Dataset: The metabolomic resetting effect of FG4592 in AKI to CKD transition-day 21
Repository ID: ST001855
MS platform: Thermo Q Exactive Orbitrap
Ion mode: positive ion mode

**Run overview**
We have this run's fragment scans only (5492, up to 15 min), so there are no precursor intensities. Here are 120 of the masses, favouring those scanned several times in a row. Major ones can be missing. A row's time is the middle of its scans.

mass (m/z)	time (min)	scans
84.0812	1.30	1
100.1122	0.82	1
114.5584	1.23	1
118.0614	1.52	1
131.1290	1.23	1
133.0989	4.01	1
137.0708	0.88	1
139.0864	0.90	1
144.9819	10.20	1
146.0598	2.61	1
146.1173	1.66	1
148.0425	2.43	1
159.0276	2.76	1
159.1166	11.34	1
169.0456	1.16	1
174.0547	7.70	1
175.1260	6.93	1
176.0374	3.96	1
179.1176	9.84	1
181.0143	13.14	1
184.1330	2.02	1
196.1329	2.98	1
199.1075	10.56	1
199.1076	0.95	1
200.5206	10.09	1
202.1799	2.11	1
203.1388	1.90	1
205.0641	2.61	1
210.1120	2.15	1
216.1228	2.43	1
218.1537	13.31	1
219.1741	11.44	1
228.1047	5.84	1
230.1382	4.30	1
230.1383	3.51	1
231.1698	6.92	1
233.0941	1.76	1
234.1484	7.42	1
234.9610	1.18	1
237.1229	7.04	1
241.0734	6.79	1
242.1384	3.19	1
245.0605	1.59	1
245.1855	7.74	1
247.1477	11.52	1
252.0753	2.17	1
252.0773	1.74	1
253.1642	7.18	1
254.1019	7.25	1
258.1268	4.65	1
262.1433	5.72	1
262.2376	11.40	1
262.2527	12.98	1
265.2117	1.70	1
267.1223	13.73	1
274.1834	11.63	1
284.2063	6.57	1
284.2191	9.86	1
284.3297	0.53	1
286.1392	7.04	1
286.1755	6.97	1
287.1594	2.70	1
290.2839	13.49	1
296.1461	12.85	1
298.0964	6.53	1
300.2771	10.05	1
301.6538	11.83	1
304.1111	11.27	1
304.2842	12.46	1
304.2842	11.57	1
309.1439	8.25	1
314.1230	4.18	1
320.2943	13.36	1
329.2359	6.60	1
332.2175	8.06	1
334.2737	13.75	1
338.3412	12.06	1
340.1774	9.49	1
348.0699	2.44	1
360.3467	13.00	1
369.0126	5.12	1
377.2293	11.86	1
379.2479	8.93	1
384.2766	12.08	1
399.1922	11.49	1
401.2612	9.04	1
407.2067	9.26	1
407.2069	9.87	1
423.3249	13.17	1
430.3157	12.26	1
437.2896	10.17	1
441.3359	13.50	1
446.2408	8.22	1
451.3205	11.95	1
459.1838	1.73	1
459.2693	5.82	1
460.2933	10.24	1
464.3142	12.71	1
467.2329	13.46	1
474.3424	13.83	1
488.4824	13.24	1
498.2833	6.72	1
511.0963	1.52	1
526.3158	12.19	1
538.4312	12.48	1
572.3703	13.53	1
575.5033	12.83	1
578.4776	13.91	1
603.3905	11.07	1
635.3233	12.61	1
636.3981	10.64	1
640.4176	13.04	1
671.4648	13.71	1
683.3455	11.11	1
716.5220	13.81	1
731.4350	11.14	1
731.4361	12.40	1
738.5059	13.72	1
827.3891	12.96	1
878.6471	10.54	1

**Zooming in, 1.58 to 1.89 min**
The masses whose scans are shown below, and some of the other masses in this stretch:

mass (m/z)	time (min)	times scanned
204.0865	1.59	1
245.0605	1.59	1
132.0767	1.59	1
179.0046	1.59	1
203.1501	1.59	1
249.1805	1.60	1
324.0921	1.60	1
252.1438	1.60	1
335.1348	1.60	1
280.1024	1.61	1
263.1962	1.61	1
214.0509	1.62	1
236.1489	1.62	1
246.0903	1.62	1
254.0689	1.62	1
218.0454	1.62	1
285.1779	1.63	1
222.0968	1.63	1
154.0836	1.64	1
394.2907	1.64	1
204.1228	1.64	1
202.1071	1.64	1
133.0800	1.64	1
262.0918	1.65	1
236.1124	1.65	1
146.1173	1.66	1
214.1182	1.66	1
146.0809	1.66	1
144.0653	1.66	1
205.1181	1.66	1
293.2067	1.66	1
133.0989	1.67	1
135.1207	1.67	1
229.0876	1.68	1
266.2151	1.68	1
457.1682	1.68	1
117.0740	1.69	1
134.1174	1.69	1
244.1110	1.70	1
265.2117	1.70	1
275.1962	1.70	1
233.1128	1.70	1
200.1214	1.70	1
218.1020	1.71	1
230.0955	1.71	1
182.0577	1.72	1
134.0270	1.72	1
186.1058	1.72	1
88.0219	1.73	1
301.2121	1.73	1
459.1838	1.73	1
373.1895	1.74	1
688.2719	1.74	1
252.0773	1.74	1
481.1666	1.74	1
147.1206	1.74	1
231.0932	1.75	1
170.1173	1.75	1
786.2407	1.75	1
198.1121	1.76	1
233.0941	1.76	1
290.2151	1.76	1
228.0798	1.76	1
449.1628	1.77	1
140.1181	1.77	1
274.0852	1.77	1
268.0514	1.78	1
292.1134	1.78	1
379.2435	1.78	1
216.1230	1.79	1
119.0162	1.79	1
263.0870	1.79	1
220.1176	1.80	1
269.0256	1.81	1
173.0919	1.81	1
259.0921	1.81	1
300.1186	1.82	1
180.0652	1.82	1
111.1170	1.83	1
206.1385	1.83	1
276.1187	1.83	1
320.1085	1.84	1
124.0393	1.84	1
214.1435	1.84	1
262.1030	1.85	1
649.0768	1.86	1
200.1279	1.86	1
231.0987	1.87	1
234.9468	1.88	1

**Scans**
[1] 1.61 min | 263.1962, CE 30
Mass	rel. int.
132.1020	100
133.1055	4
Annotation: Composition C12H27N2O4+; not identified further. (p = 1.00).
Peaks: 132.1020: C6H14NO2+ loss of C6H13NO2

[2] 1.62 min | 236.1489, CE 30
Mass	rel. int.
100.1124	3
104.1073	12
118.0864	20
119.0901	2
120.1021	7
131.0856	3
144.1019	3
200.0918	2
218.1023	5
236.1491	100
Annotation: Composition C10H22NO5+; not identified further. (p = 0.95).
Structure candidates for C10H22NO5 [M]+, most likely first: 8% C[N+](C)(C)CC(=O)OCC(CO)(CO)CO (in silico); 7% C[N+](C)(C)CC(O)CC(=O)OCC(O)CO (in silico); 85% not listed
Peaks: 100.1124: C6H14N+ loss of C4H8O5; 104.1073: C5H14NO+ loss of C5H8O4; 118.0864: C5H12NO2+ loss of C5H10O3; 120.1021: C5H14NO2+ loss of C5H8O3; 144.1019: C7H14NO2+ loss of C3H8O3; 236.1491: C10H22NO5+ precursor

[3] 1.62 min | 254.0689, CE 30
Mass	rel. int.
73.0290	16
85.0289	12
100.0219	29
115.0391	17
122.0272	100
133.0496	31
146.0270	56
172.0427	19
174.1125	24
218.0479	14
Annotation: C8H16NO6S+; most likely C8H15NO6S as [M+H]+. No structure assigned. (p = 0.98).
Structure candidates for C8H15NO6S [M+H]+, most likely first: 21% Ribose-cysteine, O=C(O)C1CSC(C(O)C(O)C(O)CO)N1; 14% O=C(O)C(CS)NC1OCC(O)C(O)C1O; 13% O=C(O)C(CS)NC1OC(CO)C(O)C1O; 52% not listed
Peaks: 73.0290: C3H5O2+ loss of C5H11NO4S; 85.0289: C4H5O2+ loss of C4H11NO4S; 100.0219: C4H6NS+ loss of C4H10O6; 115.0391: C5H7O3+ loss of C3H9NO3S; 122.0272: C3H8NO2S+ loss of C5H8O4; 133.0496: C5H9O4+ loss of C3H7NO2S; 146.0270: C5H8NO2S+ loss of C3H8O4; 172.0427: C7H10NO2S+; 174.1125: C8H16NO3+ loss of SO3; 218.0479: C8H12NO4S+ loss of 2 H2O

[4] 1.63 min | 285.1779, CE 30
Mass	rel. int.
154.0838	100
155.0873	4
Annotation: Best ion formula, uncertain: C12H26N2NaO4+. (p = 0.81).
Peaks: 154.0838: C6H13NNaO2+ loss of C6H13NO2

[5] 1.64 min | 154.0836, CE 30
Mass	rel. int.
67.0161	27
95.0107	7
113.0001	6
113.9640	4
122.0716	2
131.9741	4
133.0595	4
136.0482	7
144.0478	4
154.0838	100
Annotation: Best ion formula, uncertain: C6H13NNaO2+. (p = 0.86).
Structure candidates for C6H13NO2 [M+Na]+, most likely first: 7% Isoleucine, CCC(C)C(N)C(=O)O; 4% Aminocaproic acid, NCCCCCC(=O)O; 89% not listed
Peaks: 67.0161: C2H4NaO+ loss of C4H9NO; 95.0107: C3H4NaO2+ loss of C3H9N; 154.0838: C6H13NNaO2+ precursor

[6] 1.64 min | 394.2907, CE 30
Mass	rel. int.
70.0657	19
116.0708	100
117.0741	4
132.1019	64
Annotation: Low-mass fragments fit 132.1019 C6H14NO2+, 116.0708 C5H10NO2+, 70.0657 C4H8N+. Possible markers: 70.0657 (proline immonium). Tentative formulas, best first: C18H40N3O6+ 0.13.

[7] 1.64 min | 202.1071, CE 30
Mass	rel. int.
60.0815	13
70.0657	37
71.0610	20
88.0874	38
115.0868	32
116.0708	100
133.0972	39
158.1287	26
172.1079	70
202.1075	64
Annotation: Best ion formula, uncertain: C9H16NO4+.

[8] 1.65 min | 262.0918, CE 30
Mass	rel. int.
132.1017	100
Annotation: C10H16NO7+; most likely C10H15NO7 as [M+H]+. No structure assigned. A better scan would help confirm this. (p = 0.80).
Peaks: 132.1017: C6H14NO2+ loss of C4H2O5

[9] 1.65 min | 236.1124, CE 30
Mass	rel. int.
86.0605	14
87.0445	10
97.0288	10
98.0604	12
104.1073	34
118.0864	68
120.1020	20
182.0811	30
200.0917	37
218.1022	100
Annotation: C9H18NO6+; most likely C9H17NO6 as [M+H]+. No structure assigned. (p = 0.92). Class: Carboxylic acids and derivatives.
Peaks: 86.0605: C4H8NO+ loss of C5H10O5; 87.0445: C4H7O2+ loss of C5H11NO4; 97.0288: C5H5O2+; 98.0604: C5H8NO+ loss of C4H10O5; 104.1073: C5H14NO+ loss of C4H4O5; 118.0864: C5H12NO2+ loss of C4H6O4; 120.1020: C5H14NO2+ loss of C4H4O4; 182.0811: C9H12NO3+ loss of 3 H2O; 200.0917: C9H14NO4+ loss of 2 H2O; 218.1022: C9H16NO5+ loss of H2O

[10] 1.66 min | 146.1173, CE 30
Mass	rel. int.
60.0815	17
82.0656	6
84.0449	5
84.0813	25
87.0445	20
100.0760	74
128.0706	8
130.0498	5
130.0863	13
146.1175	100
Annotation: Composition C7H16NO2+; not identified further. (p = 0.98).
Peaks: 60.0815: C3H10N+ loss of C4H6O2; 82.0656: C5H8N+; 84.0449: C4H6NO+; 84.0813: C5H10N+ loss of C2H6O2; 87.0445: C4H7O2+ loss of C3H9N; 100.0760: C5H10NO+ loss of C2H6O; 130.0863: C6H12NO2+ loss of CH4; 146.1175: C7H16NO2+ precursor

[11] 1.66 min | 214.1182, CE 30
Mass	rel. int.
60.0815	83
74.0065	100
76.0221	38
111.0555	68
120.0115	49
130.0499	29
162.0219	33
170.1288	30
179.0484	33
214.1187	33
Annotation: Best ion formula, uncertain: C9H16N3O3+. The spectrum may be mixed.

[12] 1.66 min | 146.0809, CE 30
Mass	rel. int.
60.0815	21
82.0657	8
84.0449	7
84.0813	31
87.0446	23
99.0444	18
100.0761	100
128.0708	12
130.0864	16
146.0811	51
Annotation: C6H12NO3+; most likely C6H11NO3 as [M+H]+. No structure assigned. (p = 0.93).
Structure candidates for C6H11NO3 [M+H]+, most likely first: 10% CN1CC(O)CC1C(=O)O; 3% O=C(O)C1CCC(O)CN1; 87% not listed
Peaks: 60.0815: C3H10N+ loss of C3H2O3; 82.0657: C5H8N+ loss of CH2O2 + H2O; 84.0449: C4H6NO+ loss of C2H6O2; 84.0813: C5H10N+ loss of CH2O3; 87.0446: C4H7O2+ loss of C2H5NO; 99.0444: C5H7O2+ loss of CH5NO; 100.0761: C5H10NO+ loss of CH2O2; 128.0708: C6H10NO2+ loss of H2O; 146.0811: C6H12NO3+ precursor

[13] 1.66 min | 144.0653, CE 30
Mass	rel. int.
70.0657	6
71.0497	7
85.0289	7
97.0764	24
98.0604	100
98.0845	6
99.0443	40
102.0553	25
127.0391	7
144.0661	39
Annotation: Composition C6H10NO3+; not identified further. (p = 0.98).
Structure candidates for C6H9NO3 [M+H]+, most likely first: 9% NC(=O)CC=CCC(=O)O (in silico); 4% O=C1CCCC(C(=O)O)N1; 87% not listed
Peaks: 70.0657: C4H8N+ loss of C2H2O3; 71.0497: C4H7O+ loss of C2H3NO2; 85.0289: C4H5O2+ loss of C2H5NO; 98.0604: C5H8NO+ loss of CH2O2; 99.0443: C5H7O2+ loss of CH3NO; 102.0553: C4H8NO2+ loss of C2H2O; 127.0391: C6H7O3+ loss of NH3; 144.0661: C6H10NO3+ precursor

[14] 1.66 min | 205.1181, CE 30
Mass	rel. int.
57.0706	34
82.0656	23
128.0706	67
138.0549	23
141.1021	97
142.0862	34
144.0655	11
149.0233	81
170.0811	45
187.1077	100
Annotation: Composition C8H17N2O4+; not identified further. (p = 0.97). Class: Carboxylic acids and derivatives.
Peaks: 57.0706: C4H9+ loss of C4H8N2O4; 82.0656: C5H8N+ loss of C3H9NO4; 128.0706: C6H10NO2+ loss of C2H7NO2; 138.0549: C7H8NO2+; 141.1021: C7H13N2O+ loss of CH2O2 + H2O; 142.0862: C7H12NO2+ loss of CH5NO2; 144.0655: C6H10NO3+ loss of C2H7NO; 170.0811: C8H12NO3+ loss of H2O + NH3; 187.1077: C8H15N2O3+ loss of H2O

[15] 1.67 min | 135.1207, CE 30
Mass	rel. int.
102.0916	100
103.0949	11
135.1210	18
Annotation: C6H16NO2+; most likely C6H16NO2 as [M]+. No structure assigned. The selected precursor is its M+1 isotope peak. (p = 0.70)

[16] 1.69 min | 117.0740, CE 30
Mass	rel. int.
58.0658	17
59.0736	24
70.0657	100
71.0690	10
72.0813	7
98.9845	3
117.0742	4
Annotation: Likely Proline, O=C(O)C1CCCN1 (C5H9NO2, [M+H]+). (p = 0.86) Class: Carboxylic acids and derivatives. The selected precursor is its M+1 isotope peak.

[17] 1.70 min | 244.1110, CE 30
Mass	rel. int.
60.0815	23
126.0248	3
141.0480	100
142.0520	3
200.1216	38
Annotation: Composition C10H18N3O2S+; not identified further. (p = 1.00). Class: Carboxylic acids and derivatives.
Peaks: 60.0815: C3H10N+ loss of C7H8N2O2S; 141.0480: C6H9N2S+ loss of C4H9NO2; 200.1216: C9H18N3S+ loss of CO2

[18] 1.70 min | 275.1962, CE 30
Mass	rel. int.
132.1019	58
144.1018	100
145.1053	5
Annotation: Best ion formula, uncertain: C13H27N2O4+. (p = 0.55). Class: Carboxylic acids and derivatives.
Peaks: 132.1019: C6H14NO2+ loss of C7H13NO2; 144.1018: C7H14NO2+ loss of C6H13NO2

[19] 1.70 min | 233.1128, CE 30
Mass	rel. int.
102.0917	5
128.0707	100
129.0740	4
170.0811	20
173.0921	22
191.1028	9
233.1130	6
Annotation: Tentatively N-acetyl-LL-2,6-diaminopimelic acid, CC(=O)NC(CCCC(N)C(=O)O)C(=O)O (C9H16N2O5, [M+H]+). (p = 0.66). Class: Carboxylic acids and derivatives.
Structure candidates for C9H16N2O5 [M+H]+, most likely first: 66% N-acetyl-LL-2,6-diaminopimelic acid, CC(=O)NC(CCCC(N)C(=O)O)C(=O)O; 34% not listed
Peaks: 102.0917: C5H12NO+ loss of C4H5NO4; 128.0707: C6H10NO2+ loss of C3H7NO3; 170.0811: C8H12NO3+ loss of CH5NO2; 173.0921: C7H13N2O3+ loss of C2H4O2; 191.1028: C7H15N2O4+ loss of C2H2O; 233.1130: C9H17N2O5+ precursor

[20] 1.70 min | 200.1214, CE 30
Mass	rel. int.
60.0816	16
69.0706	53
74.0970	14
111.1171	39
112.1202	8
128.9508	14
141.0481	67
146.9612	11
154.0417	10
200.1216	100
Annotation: Precursor loses C3H9N to 141.0481. Low-mass fragments fit 111.1171 C8H15+, 74.0970 C4H12N+, 69.0706 C5H9+. Tentative formulas, best first: C9H18N3S+ 0.36.

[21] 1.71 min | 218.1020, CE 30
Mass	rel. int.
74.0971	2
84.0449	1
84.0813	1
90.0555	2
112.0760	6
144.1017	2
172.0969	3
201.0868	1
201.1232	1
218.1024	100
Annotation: Composition C9H16NO5+; not identified further. (p = 1.00).
Peaks: 74.0971: C4H12N+ loss of C5H4O5; 84.0449: C4H6NO+ loss of C5H10O4; 84.0813: C5H10N+ loss of C4H6O5; 90.0555: C3H8NO2+ loss of C6H8O3; 112.0760: C6H10NO+ loss of C3H6O4; 144.1017: C7H14NO2+ loss of C2H2O3; 172.0969: C8H14NO3+ loss of CH2O2; 218.1024: C9H16NO5+ precursor

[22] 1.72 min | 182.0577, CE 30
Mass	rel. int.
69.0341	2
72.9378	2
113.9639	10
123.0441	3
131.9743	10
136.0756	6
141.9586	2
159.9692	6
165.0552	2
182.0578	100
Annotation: Best ion formula, uncertain: C7H13KNO2+. Another ion of the same compound would help confirm this.

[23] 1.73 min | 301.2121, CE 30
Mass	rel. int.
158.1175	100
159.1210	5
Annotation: Best ion formula, uncertain: C15H29N2O4+. (p = 0.51).
Peaks: 158.1175: C8H16NO2+ loss of C7H13NO2

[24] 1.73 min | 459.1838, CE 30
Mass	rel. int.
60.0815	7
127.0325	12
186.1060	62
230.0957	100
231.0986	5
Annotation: Likely Ergothioneine, C[N+](C)(C)C(Cc1cnc([S-])[nH]1)C(=O)O (C9H15N3O2S, [2M+H]+). (p = 0.72). Class: Carboxylic acids and derivatives. Another ion of the same compound would help confirm this.
Peaks: 60.0815: C3H10N+ protonated trimethylamine; 127.0325: C5H7N2S+; 186.1060: C8H16N3S+ from *C(Cc1cnc([S-])[nH]1)[N+](C)(C)C; 230.0957: C9H16N3O2S+

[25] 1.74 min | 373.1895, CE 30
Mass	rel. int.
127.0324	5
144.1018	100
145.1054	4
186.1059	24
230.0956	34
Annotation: Low-mass fragments fit 144.1018 C7H14NO2+. Tentative formulas, best first: C16H29N4O4S+ 0.16.

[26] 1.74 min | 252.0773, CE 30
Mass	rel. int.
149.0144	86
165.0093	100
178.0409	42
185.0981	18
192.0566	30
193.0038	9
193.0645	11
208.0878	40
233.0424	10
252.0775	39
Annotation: Elutes with scan 24, and together they fit one molecule, C9H15N3O2S, as [2M+H]+ there and [M+Na]+ here. Tentatively Ergothioneine, C[N+](C)(C)C(Cc1cnc([S-])[nH]1)C(=O)O (C9H15N3O2S, [M+Na]+). (p = 0.50). Class: Carboxylic acids and derivatives.
Structure candidates for C9H15N3O2S [M+Na]+, most likely first: 50% Ergothioneine, C[N+](C)(C)C(Cc1cnc([S-])[nH]1)C(=O)O; 50% not listed
Peaks: 149.0144: C5H6N2NaS+ loss of C4H9NO2; 165.0093: C5H6N2NaOS+ loss of C4H9NO; 178.0409: C6H9N3NaS+ loss of C3H6O2; 192.0566: C7H11N3NaS+ loss of C2H4O2; 193.0038: C6H6N2NaO2S+ loss of C3H9N; 208.0878: C8H15N3NaS+ loss of CO2; 252.0775: C9H15N3NaO2S+ precursor

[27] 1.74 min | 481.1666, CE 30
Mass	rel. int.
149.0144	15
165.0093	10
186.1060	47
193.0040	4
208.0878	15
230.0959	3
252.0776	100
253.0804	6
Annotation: Comes out with scan 24, and together they fit one molecule, C9H15N3O2S, as [2M+H]+ there and [2M+Na]+ here. Tentatively Ergothioneine, C[N+](C)(C)C(Cc1cnc([S-])[nH]1)C(=O)O (C9H15N3O2S, [2M+Na]+). Another ion of the same compound would help confirm this. (p = 0.63).
Peaks: 149.0144: C5H6N2NaS+; 165.0093: C5H6N2NaOS+; 186.1060: C8H16N3S+

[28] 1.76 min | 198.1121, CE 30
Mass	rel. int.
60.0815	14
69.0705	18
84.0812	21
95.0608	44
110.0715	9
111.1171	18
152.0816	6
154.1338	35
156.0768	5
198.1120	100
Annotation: Best ion formula, uncertain: C10H16NO3+.

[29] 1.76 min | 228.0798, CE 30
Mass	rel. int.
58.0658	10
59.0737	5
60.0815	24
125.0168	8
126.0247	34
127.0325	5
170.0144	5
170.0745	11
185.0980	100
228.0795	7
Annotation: Best ion formula, uncertain: C9H14N3O2S+. Another ion of the same compound would help confirm this. Some main peaks are unassigned, so the spectrum may be mixed.

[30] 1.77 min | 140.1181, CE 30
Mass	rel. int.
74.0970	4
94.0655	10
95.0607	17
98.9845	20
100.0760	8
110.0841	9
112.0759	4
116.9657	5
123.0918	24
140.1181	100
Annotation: C7H14N3+; most likely C7H13N3 as [M+H]+. No structure assigned. (p = 0.82).
Peaks: 74.0970: C4H12N+ loss of C3H2N2; 94.0655: C6H8N+ loss of CH6N2; 95.0607: C5H7N2+ loss of C2H7N; 123.0918: C7H11N2+ loss of NH3; 140.1181: C7H14N3+ precursor

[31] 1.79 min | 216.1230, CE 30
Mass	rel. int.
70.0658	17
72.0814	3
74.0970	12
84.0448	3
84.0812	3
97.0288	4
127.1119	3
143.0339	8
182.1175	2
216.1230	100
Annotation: C10H18NO4+; most likely C10H17NO4 as [M+H]+. No structure assigned. (p = 0.73).
Peaks: 70.0658: C4H8N+ loss of C6H10O4; 72.0814: C4H10N+ loss of C6H8O4; 74.0970: C4H12N+ loss of C6H6O4; 84.0448: C4H6NO+ loss of C6H12O3; 84.0812: C5H10N+ loss of C5H8O4; 97.0288: C5H5O2+ loss of C5H13NO2; 127.1119: C8H15O+ loss of C2H3NO3; 143.0339: C6H7O4+ loss of C4H11N; 216.1230: C10H18NO4+ precursor

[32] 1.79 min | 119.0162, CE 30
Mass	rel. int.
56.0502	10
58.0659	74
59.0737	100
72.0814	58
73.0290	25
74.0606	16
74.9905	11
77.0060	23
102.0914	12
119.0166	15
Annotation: Low-mass fragments fit 73.0290 C3H5O2+. The spectrum may be mixed.

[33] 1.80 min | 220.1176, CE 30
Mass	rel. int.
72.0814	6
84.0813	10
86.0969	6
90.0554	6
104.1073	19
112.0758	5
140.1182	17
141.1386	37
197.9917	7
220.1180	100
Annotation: Best ion formula, uncertain: C9H18NO5+.

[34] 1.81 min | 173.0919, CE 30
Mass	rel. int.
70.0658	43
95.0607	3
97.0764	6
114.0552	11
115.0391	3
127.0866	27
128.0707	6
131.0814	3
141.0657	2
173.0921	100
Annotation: Composition C7H13N2O3+; not identified further. (p = 1.00).
Peaks: 70.0658: C4H8N+ loss of C3H5NO3; 95.0607: C5H7N2+ loss of C2H6O3; 97.0764: C5H9N2+ loss of C2H4O3; 114.0552: C5H8NO2+ loss of C2H5NO; 115.0391: C5H7O3+ loss of C2H6N2; 127.0866: C6H11N2O+ loss of CH2O2; 128.0707: C6H10NO2+ loss of CH3NO; 131.0814: C5H11N2O2+ loss of C2H2O; 141.0657: C6H9N2O2+ loss of CH4O; 173.0921: C7H13N2O3+ precursor

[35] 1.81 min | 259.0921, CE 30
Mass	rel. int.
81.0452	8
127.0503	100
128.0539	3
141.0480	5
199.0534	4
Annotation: C10H15N2O6+; most likely C10H14N2O6 as [M+H]+. No structure assigned. (p = 0.97).
Structure candidates for C10H14N2O6 [M+H]+, most likely first: 35% Imidazoleacetic acid riboside, O=C(O)Cc1cn(C2OC(CO)C(O)C2O)cn1; 5% O=C(O)Cc1cncn1C1OC(CO)C(O)C1O; 60% not listed
Peaks: 81.0452: C4H5N2+ loss of C6H10O6; 127.0503: C5H7N2O2+ loss of C5H8O4

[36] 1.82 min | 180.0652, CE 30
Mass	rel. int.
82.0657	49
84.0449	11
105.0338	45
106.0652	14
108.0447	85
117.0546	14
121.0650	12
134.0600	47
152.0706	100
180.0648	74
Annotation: C9H10NO3+; most likely C9H9NO3 as [M+H]+. No structure assigned. (p = 0.72).
Structure candidates for C9H9NO3 [M+H]+, most likely first: 10% Hippuric acid, O=C(O)CNC(=O)c1ccccc1; 10% CC1C(=O)OCc2ccc(C=O)n21; 4% N-(3,4-dihydroxyphenyl)prop-2-enamide, C=CC(=O)Nc1ccc(O)c(O)c1; 76% not listed
Peaks: 82.0657: C5H8N+ loss of C4H2O3; 84.0449: C4H6NO+ loss of C5H4O2; 105.0338: C7H5O+ loss of C2H5NO2; 106.0652: C7H8N+ loss of C2H2O3; 108.0447: C6H6NO+ loss of C3H4O2; 121.0650: C8H9O+ loss of CHNO2; 134.0600: C8H8NO+ loss of CH2O2; 152.0706: C8H10NO2+ loss of CO; 180.0648: C9H10NO3+ precursor

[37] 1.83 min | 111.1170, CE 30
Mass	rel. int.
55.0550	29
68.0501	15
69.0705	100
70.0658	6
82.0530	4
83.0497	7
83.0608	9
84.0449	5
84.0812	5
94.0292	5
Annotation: Composition C8H15+; not identified further. (p = 1.00).
Peaks: 55.0550: C4H7+ loss of C4H8; 69.0705: C5H9+ loss of C3H6

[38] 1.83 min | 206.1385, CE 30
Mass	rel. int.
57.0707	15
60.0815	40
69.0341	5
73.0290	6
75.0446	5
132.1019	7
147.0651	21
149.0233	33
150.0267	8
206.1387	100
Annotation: Composition C9H20NO4+; not identified further. (p = 1.00).
Structure candidates for C9H20NO4 [M]+, most likely first: 10% C[N+](C)(C)CCC(=O)OCC(O)CO (in silico); 7% COC(=O)CC(O)C(O)C[N+](C)(C)C (in silico); 83% not listed
Peaks: 57.0707: C4H9+ loss of C5H11NO4; 60.0815: C3H10N+ loss of C6H10O4; 69.0341: C4H5O+; 73.0290: C3H5O2+ loss of C6H15NO2; 75.0446: C3H7O2+ loss of C6H13NO2; 132.1019: C6H14NO2+ loss of C3H6O2; 147.0651: C6H11O4+ loss of C3H9N; 206.1387: C9H20NO4+ precursor

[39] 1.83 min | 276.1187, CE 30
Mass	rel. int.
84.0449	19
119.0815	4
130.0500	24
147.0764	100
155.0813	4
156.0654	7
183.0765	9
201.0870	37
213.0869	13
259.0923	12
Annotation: Elutes with scan 35, and together they fit one molecule, C10H14N2O6, as [M+H]+ there and [M+NH4]+ here. That would make the ion C10H18N3O6+.
Peaks: 84.0449: C4H6NO+ loss of C6H12N2O5; 119.0815: C4H11N2O2+ loss of C6H7NO4; 130.0500: C5H8NO3+ loss of C5H10N2O3; 147.0764: C5H11N2O3+ loss of C5H7NO3; 156.0654: C7H10NO3+ loss of C3H8N2O3; 183.0765: C8H11N2O3+ loss of C2H7NO3; 201.0870: C8H13N2O4+ loss of C2H5NO2; 213.0869: C9H13N2O4+ loss of CH5NO2; 259.0923: C10H15N2O6+ loss of NH3

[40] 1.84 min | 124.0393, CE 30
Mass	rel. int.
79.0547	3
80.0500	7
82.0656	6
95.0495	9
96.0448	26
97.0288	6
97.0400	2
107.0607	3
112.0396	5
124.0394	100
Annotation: Composition C6H6NO2+; not identified further. (p = 1.00).
Peaks: 80.0500: C5H6N+ loss of CO2; 96.0448: C5H6NO+ loss of CO; 97.0288: C5H5O2+ loss of HCN; 124.0394: C6H6NO2+ precursor

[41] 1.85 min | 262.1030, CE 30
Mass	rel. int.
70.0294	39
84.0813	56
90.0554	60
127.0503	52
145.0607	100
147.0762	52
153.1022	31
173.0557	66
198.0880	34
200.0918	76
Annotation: C9H16N3O6+; most likely C9H15N3O6 as [M+H]+. No structure assigned. (p = 0.98).
Peaks: 70.0294: C3H4NO+ loss of C6H12N2O5; 84.0813: C5H10N+ loss of C4H6N2O6; 90.0554: C3H8NO2+ loss of C6H8N2O4; 127.0503: C5H7N2O2+ loss of C4H9NO4; 145.0607: C5H9N2O3+ loss of C4H7NO3; 147.0762: C5H11N2O3+ loss of C4H5NO3; 153.1022: C8H13N2O+ loss of CH3NO5; 173.0557: C6H9N2O4+ loss of C3H7NO2; 198.0880: C8H12N3O3+ loss of CH2O2 + H2O

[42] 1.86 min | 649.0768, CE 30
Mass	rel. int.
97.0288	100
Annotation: Composition C18H27N4O18P2+; not identified further. (p = 1.00). Class: Pyrimidine nucleotides.
Peaks: 97.0288: C5H5O2+

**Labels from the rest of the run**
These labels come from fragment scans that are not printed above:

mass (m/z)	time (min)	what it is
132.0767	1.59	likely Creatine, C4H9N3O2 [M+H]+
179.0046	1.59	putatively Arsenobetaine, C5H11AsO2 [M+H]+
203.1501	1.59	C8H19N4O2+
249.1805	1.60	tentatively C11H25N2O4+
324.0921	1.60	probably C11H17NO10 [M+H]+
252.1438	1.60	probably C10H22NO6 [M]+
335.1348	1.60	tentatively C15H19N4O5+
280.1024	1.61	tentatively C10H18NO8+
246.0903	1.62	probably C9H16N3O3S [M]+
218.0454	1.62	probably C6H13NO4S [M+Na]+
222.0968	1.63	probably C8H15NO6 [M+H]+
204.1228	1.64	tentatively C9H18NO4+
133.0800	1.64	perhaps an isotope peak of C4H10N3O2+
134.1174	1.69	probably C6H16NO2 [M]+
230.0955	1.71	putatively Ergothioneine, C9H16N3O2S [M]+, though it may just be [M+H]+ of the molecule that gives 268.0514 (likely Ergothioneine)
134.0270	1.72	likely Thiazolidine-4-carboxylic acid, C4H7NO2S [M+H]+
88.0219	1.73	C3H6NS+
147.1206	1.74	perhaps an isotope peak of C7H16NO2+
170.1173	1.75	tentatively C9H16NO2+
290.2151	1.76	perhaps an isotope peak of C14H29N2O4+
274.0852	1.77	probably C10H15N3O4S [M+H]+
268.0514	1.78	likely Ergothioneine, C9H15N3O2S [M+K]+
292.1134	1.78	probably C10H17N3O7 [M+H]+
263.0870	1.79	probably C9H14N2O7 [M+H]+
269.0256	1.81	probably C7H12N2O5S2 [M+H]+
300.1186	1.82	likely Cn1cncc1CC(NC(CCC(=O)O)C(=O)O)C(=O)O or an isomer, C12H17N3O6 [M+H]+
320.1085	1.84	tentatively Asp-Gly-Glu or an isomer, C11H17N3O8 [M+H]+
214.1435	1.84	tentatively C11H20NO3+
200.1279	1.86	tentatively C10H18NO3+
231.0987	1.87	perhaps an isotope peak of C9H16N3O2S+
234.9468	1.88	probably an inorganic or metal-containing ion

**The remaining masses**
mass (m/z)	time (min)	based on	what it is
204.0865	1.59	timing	probably [M+H-H2O]+ of the molecule that gives 222.0968 (C8H15NO6)
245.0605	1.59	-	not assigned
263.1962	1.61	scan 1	C12H27N2O4+
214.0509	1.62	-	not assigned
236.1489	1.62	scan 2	C10H22NO5+
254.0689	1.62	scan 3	probably C8H15NO6S [M+H]+
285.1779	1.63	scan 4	tentatively C12H26N2NaO4+
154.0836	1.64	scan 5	tentatively C6H13NNaO2+
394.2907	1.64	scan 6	not assigned
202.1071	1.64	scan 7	tentatively C9H16NO4+
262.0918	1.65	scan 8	probably C10H15NO7 [M+H]+
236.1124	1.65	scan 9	probably C9H17NO6 [M+H]+
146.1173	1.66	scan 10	C7H16NO2+
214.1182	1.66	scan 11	tentatively C9H16N3O3+ (the spectrum may be mixed)
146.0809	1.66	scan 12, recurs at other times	probably C6H11NO3 [M+H]+ (perhaps background, or a peak's tail)
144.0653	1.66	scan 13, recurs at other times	C6H10NO3+ (perhaps background, or a peak's tail)
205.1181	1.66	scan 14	C8H17N2O4+
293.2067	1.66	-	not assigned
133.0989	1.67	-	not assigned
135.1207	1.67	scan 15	perhaps an isotope peak of C6H16NO2+
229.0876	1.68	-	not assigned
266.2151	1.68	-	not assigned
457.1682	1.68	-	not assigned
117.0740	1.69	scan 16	perhaps an isotope peak of C5H10NO2+
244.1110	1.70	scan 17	C10H18N3O2S+
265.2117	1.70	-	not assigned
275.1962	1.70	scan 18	tentatively C13H27N2O4+
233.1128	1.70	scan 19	tentatively N-acetyl-LL-2,6-diaminopimelic acid, C9H16N2O5 [M+H]+
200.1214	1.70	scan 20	not assigned
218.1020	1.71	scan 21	C9H16NO5+
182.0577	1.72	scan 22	tentatively C7H13KNO2+
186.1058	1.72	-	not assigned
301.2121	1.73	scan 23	tentatively C15H29N2O4+
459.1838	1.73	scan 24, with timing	probably [2M+H]+ of the molecule that gives 268.0514 (likely Ergothioneine)
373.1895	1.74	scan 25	not assigned
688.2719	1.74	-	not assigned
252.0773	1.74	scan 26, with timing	probably [M+Na]+ of the molecule that gives 268.0514 (likely Ergothioneine)
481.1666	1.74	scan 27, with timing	probably [2M+Na]+ of the molecule that gives 268.0514 (likely Ergothioneine)
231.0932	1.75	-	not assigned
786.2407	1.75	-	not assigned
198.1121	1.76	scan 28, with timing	probably [M+H-H2O]+ of the molecule that gives 216.1230 (C10H17NO4)
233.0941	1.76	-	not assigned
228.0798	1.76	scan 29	tentatively C9H14N3O2S+ (the spectrum may be mixed)
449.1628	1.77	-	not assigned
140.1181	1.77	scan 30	probably C7H13N3 [M+H]+
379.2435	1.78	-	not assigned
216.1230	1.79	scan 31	probably C10H17NO4 [M+H]+
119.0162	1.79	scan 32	not assigned
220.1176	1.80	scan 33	tentatively C9H18NO5+
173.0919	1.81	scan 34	C7H13N2O3+
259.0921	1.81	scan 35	probably C10H14N2O6 [M+H]+
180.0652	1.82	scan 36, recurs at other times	probably C9H9NO3 [M+H]+ (perhaps background, or a peak's tail)
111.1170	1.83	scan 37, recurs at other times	C8H15+ (perhaps background, or a peak's tail)
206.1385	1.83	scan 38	C9H20NO4+
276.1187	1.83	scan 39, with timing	probably [M+NH4]+ of the molecule that gives 259.0921 (C10H14N2O6)
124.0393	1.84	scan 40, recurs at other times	C6H6NO2+ (perhaps background, or a peak's tail)
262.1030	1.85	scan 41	probably C9H15N3O6 [M+H]+
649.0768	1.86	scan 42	C18H27N4O18P2+

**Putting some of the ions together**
- At 1.63 min, 2 masses probably come from one molecule, C8H15NO6: 222.0968 [M+H]+ and 204.0865 [M+H-H2O]+.
- At 1.78 min, 4 masses probably come from one molecule, likely Ergothioneine (C9H15N3O2S): 268.0514 [M+K]+, 252.0773 [M+Na]+, 459.1838 [2M+H]+ and 481.1666 [2M+Na]+.
- At 1.79 min, 2 masses probably come from one molecule, C10H17NO4: 216.1230 [M+H]+ and 198.1121 [M+H-H2O]+.
- At 1.81 min, 2 masses probably come from one molecule, C10H14N2O6: 259.0921 [M+H]+ and 276.1187 [M+NH4]+.